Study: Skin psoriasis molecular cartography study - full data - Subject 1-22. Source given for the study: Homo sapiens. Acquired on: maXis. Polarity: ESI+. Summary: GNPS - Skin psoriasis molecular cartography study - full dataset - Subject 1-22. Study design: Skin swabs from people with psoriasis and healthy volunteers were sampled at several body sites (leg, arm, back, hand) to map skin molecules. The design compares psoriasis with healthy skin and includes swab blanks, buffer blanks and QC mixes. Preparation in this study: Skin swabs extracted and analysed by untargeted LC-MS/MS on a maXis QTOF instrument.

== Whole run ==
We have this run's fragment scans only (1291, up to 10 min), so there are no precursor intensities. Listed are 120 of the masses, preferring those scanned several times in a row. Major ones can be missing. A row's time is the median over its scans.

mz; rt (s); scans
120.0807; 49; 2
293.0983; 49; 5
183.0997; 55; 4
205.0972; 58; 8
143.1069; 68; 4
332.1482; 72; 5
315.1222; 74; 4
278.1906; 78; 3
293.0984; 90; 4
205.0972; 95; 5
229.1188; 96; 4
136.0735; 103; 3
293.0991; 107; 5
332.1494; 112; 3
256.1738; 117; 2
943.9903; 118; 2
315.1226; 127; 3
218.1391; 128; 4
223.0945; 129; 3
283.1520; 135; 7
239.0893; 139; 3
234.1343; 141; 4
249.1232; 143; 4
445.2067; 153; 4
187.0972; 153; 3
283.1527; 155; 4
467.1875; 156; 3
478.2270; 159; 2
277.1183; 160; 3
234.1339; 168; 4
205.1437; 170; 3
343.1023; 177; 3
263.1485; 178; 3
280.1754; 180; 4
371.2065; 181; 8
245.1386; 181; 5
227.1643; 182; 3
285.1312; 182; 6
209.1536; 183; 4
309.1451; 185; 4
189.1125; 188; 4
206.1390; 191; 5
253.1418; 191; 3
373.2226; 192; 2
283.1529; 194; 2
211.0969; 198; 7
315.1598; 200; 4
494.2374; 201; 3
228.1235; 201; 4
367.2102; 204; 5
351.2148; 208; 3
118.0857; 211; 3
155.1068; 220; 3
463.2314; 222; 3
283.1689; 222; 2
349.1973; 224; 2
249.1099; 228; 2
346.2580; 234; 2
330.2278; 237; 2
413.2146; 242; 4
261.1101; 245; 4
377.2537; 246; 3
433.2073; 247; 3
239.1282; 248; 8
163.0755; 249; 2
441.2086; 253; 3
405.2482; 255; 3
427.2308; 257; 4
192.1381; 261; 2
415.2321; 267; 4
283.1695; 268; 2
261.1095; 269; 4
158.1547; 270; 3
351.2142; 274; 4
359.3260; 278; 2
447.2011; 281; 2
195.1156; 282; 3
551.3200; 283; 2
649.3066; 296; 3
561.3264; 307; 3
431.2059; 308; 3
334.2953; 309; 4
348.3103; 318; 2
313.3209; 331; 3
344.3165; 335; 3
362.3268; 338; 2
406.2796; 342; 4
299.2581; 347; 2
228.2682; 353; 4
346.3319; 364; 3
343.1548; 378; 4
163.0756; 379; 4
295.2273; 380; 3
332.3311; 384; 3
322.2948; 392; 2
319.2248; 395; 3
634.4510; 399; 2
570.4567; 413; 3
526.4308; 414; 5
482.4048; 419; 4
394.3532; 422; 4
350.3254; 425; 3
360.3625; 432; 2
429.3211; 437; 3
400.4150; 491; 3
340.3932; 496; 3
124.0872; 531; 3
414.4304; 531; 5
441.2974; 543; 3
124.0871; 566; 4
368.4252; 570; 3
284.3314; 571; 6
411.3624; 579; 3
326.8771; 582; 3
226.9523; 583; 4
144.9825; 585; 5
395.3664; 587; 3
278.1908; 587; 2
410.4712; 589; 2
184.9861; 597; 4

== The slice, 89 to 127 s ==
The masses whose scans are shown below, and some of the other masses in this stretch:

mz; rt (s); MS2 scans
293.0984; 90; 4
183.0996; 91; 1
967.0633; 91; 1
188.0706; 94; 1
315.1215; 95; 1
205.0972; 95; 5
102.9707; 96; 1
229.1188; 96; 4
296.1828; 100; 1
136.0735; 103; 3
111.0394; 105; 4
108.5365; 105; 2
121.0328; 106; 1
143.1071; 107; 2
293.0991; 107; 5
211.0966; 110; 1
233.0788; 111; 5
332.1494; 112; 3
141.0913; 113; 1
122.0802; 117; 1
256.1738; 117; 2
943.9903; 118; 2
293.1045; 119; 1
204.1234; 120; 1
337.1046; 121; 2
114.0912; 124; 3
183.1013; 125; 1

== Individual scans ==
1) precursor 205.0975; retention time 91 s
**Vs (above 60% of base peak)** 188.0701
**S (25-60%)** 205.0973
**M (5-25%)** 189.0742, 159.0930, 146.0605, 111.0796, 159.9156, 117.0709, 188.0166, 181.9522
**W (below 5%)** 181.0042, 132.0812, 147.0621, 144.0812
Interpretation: [M+H]+ of C11H12N2O2, probably Tryptophan, NC(Cc1c[nH]c2ccccc12)C(=O)O. Class: Indoles and derivatives. A better scan would help confirm this.
Possible structures for C11H12N2O2 [M+H]+ (probability):
  Tryptophan, NC(Cc1c[nH]c2ccccc12)C(=O)O: 0.79
  none of these: 0.21
Peaks:
  111.0796: C7H11O+ (C4H2N2O lost)
  117.0709: C9H9+ (C2H4N2O2 lost)
  132.0812: C9H10N+ from *Cc1c[nH]c2ccccc12
  144.0812: C10H10N+ (CH3NO2 lost)
  146.0605: C9H8NO+ (C2H5NO lost)
  188.0701: C11H10NO2+ (NH3 lost)
  205.0973: precursor

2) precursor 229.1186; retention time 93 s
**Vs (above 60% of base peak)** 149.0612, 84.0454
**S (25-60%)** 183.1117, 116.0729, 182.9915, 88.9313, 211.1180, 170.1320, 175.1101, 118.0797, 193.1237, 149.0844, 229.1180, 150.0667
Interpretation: The ion is C10H17N2O4+. A better scan would help confirm this. Much of the strong signal is not assigned to this ion.

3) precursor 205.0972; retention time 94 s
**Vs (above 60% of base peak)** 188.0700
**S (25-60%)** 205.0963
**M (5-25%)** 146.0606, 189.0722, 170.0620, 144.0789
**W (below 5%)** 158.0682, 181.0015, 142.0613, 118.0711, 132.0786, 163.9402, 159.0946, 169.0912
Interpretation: [M+H]+ of C11H12N2O2, probably Tryptophan, NC(Cc1c[nH]c2ccccc12)C(=O)O. Class: Indoles and derivatives. A better scan would help confirm this.
Possible structures for C11H12N2O2 [M+H]+ (probability):
  Tryptophan, NC(Cc1c[nH]c2ccccc12)C(=O)O: 0.87
  none of these: 0.13
Peaks:
  146.0606: C9H8NO+ (C2H5NO lost)
  188.0700: C11H10NO2+ (NH3 lost)
  205.0963: precursor

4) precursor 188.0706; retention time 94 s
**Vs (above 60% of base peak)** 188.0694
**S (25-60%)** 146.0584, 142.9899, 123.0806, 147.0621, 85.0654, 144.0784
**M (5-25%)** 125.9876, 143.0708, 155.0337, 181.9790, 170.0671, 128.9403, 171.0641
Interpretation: Elutes with scan 1, and the two masses fit one molecule, C11H12N2O2, as [M+H]+ there and [M+H-NH3]+ here. The ion is then C11H10NO2+.

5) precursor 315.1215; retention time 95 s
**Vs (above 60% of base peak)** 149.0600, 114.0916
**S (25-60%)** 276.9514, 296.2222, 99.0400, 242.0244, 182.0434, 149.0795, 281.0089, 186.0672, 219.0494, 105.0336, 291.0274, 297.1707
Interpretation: Tentative composition C18H19O5+. A better scan would help confirm this. Much of the strong signal is not assigned to this ion.

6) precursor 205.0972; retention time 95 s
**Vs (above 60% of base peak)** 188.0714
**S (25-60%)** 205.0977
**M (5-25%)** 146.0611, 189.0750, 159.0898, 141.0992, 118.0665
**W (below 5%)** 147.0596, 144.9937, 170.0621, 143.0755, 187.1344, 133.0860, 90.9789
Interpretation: [M+H]+ of C11H12N2O2, probably Tryptophan, NC(Cc1c[nH]c2ccccc12)C(=O)O. Class: Indoles and derivatives. A better scan would help confirm this.
Possible structures for C11H12N2O2 [M+H]+ (probability):
  Tryptophan, NC(Cc1c[nH]c2ccccc12)C(=O)O: 0.87
  none of these: 0.13
Peaks:
  146.0611: C9H8NO+ (C2H5NO lost)
  188.0714: C11H10NO2+ (NH3 lost)
  205.0977: precursor

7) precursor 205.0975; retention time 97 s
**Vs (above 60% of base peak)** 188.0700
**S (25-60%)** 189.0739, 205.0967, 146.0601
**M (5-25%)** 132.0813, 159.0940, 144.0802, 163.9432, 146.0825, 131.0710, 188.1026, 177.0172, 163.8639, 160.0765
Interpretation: [M+H]+ of C11H12N2O2, probably Tryptophan, NC(Cc1c[nH]c2ccccc12)C(=O)O. Class: Indoles and derivatives. A better scan would help confirm this.
Possible structures for C11H12N2O2 [M+H]+ (probability):
  Tryptophan, NC(Cc1c[nH]c2ccccc12)C(=O)O: 0.87
  none of these: 0.13
Peaks:
  132.0813: C9H10N+ from *Cc1c[nH]c2ccccc12
  144.0802: C10H10N+ (CH3NO2 lost)
  146.0601: C9H8NO+ (C2H5NO lost)
  160.0765: C10H10NO+ (CH3NO lost)
  188.0700: C11H10NO2+ (NH3 lost)
  205.0967: precursor

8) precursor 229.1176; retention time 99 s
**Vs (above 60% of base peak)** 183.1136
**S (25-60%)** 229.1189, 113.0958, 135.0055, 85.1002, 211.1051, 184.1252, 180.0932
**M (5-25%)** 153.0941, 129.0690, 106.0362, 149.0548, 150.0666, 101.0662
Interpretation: C10H17N2O4+; most likely C10H16N2O4 as [M+H]+. No structure assigned. A better scan would help confirm this.
Possible structures for C10H16N2O4 [M+H]+ (probability):
  Pyroglutamylvaline, CC(C)C(NC(=O)C1CCC(=O)N1)C(=O)O: 0.34
  none of these: 0.66
Peaks:
  85.1002: C6H13+
  113.0958: C7H13O+
  149.0548: C4H9N2O4+ (C6H8 lost)
  150.0666: C9H10O2+•
  183.1136: C9H15N2O2+ (CH2O2 lost)
  229.1189: precursor

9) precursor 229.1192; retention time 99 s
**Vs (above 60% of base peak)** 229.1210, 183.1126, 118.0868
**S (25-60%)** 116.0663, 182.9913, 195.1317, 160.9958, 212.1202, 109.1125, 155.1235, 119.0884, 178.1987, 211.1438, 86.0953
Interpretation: Neutral losses: H2S to 195.1317, CH2O2 to 183.1126. Small ions: 118.0868 C5H12NO2+, 86.0953 C5H12N+. Possible markers: 86.0953 (leucine or isoleucine immonium).

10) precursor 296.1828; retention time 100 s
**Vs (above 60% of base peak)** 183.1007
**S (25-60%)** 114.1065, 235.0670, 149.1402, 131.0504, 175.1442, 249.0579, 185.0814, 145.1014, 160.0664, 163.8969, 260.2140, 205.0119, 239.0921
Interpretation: Small ions: 149.1402 C5H17N4O+.

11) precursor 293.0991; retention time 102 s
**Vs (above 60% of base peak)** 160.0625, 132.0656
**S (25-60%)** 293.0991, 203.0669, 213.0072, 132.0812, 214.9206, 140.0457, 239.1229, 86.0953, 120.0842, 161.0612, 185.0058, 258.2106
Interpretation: Tentatively EDTA, O=C(O)CN(CCN(CC(=O)O)CC(=O)O)CC(=O)O or a related isomer (C10H16N2O8, [M+H]+).

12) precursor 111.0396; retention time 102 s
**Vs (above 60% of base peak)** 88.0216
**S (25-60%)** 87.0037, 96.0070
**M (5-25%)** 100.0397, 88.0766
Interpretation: Unknown.

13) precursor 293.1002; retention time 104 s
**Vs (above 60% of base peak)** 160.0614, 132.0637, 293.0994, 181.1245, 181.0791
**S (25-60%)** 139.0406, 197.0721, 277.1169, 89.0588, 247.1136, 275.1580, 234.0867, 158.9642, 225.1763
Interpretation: Tentative composition C10H17N2O8+. A better scan would help confirm this.

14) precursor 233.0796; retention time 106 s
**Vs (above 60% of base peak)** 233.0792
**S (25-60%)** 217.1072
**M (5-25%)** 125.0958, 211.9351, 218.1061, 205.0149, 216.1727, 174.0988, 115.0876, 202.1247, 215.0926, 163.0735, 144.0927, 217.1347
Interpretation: Tentative composition C11H14NaO4+. This ion alone may not settle the call. Much of the strong signal is not assigned to this ion.

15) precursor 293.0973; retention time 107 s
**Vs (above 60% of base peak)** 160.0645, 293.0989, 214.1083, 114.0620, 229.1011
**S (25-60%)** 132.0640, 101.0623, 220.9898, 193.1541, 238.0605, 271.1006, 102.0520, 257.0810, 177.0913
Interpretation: Tentative composition C10H17N2O8+.

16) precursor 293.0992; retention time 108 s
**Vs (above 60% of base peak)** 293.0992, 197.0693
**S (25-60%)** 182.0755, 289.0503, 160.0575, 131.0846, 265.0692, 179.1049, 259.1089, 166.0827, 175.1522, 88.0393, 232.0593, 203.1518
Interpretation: Tentative composition C10H17N2O8+. A better scan would help confirm this.

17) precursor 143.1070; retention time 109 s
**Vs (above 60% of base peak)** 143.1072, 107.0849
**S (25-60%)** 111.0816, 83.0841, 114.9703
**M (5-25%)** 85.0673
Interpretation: Tentative composition C8H15O2+. A better scan would help confirm this.

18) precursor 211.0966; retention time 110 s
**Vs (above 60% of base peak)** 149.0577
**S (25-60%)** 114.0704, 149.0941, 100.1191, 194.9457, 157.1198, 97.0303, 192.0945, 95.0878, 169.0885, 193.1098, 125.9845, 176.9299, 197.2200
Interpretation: The ion is C11H15O4+. A better scan would help confirm this. Much of the strong signal is not assigned to this ion.

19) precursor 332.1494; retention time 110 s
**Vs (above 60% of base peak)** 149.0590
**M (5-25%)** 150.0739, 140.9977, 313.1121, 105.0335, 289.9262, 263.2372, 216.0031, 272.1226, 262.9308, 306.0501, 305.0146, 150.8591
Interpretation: Tentative composition C18H22NO5+. Much of the strong signal is not assigned to this ion.

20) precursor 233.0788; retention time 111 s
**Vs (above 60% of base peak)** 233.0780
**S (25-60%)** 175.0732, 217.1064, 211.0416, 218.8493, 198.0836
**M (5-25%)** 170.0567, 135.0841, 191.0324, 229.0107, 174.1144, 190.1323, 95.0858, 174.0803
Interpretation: Neutral losses: C3H6 to 191.0324. Small ions: 95.0858 C7H11+.

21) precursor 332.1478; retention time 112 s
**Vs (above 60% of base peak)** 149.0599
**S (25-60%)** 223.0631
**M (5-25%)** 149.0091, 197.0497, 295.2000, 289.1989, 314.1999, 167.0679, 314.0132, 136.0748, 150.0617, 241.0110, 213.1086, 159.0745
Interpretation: The ion is C18H22NO5+. A better scan would help confirm this. Much of the strong signal is not assigned to this ion.

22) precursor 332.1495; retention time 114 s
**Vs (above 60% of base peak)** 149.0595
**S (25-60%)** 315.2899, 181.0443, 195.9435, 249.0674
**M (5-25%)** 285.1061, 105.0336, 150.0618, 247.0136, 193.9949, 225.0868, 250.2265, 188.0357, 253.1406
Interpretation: Tentative composition C18H22NO5+. Much of the strong signal is not assigned to this ion.

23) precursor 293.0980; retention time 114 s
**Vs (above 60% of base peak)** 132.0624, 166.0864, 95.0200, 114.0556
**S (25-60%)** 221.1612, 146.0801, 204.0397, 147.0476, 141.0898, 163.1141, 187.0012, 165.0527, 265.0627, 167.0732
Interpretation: Small ions: 146.0801 C6H12NO3+, 114.0556 C5H8NO2+.

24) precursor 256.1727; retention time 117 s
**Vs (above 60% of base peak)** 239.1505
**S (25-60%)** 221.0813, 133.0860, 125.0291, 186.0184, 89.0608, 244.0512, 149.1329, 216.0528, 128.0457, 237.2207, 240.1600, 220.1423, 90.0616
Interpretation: Small ions: 149.1329 C11H17+.

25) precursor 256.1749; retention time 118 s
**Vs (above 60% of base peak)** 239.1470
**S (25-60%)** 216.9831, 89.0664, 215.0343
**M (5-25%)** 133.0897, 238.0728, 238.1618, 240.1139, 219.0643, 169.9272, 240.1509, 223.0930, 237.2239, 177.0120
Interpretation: Tentative composition C10H26NO6+. A better scan would help confirm this. Much of the strong signal is not assigned to this ion.

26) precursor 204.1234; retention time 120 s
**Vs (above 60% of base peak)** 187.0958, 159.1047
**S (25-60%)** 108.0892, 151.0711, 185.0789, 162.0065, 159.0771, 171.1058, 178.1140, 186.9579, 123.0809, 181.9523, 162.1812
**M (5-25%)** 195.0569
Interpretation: Tentative composition C9H18NO4+. Much of the strong signal is not assigned to this ion.

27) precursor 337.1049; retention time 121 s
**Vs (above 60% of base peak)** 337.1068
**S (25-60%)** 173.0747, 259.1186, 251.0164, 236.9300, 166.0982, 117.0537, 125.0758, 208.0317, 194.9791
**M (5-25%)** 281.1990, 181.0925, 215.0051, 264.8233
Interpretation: Tentative composition C18H18NaO5+. This ion alone may not settle the call. Much of the strong signal is not assigned to this ion.

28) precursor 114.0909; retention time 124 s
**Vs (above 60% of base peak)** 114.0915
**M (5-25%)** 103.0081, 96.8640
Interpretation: The ion is C6H12NO+. A better scan would help confirm this.

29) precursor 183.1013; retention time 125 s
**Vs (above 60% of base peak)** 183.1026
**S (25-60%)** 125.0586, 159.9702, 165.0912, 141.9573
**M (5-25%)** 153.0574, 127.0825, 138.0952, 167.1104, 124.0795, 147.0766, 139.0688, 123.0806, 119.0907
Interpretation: C10H15O3+; most likely C10H14O3 as [M+H]+. No structure assigned. Much of the strong signal is not assigned to this ion.

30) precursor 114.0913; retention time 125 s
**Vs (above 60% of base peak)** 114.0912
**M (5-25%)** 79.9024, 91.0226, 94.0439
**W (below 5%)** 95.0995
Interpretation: The ion is C6H12NO+.

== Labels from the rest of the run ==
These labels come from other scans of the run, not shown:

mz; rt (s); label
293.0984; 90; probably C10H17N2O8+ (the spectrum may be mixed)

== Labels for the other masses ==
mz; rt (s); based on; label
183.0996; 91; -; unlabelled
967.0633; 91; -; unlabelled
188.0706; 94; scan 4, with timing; probably [M+H-NH3]+ of the molecule that gives 205.0972 (likely Tryptophan)
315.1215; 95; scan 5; tentatively C18H19O5+ (the spectrum may be mixed)
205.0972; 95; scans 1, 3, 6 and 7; likely Tryptophan, C11H12N2O2 [M+H]+
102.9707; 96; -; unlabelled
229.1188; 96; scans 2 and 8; probably C10H16N2O4 [M+H]+
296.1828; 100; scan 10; unlabelled
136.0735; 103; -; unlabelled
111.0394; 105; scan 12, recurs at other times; unlabelled (perhaps background, or a peak's tail)
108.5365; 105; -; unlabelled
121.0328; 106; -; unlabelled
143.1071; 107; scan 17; tentatively C8H15O2+
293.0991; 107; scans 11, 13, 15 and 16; tentatively EDTA or an isomer, C10H16N2O8 [M+H]+, usually a lab contaminant
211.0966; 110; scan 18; probably C11H15O4+ (the spectrum may be mixed)
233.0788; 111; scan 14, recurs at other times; tentatively C11H14NaO4+ (the spectrum may be mixed) (perhaps background, or a peak's tail)
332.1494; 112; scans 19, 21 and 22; tentatively C18H22NO5+ (the spectrum may be mixed)
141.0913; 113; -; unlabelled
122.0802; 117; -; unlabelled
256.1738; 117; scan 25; tentatively C10H26NO6+ (the spectrum may be mixed)
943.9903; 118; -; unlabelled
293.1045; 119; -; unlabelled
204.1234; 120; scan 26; tentatively C9H18NO4+ (the spectrum may be mixed)
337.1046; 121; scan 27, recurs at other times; tentatively C18H18NaO5+ (the spectrum may be mixed) (perhaps background, or a peak's tail)
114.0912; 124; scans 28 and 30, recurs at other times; probably C6H12NO+ (perhaps background, or a peak's tail)
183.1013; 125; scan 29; probably C10H14O3 [M+H]+ (the spectrum may be mixed)

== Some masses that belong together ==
- At 95 s, 2 masses probably come from one molecule, likely Tryptophan (C11H12N2O2): 205.0972 [M+H]+ and 188.0706 [M+H-NH3]+.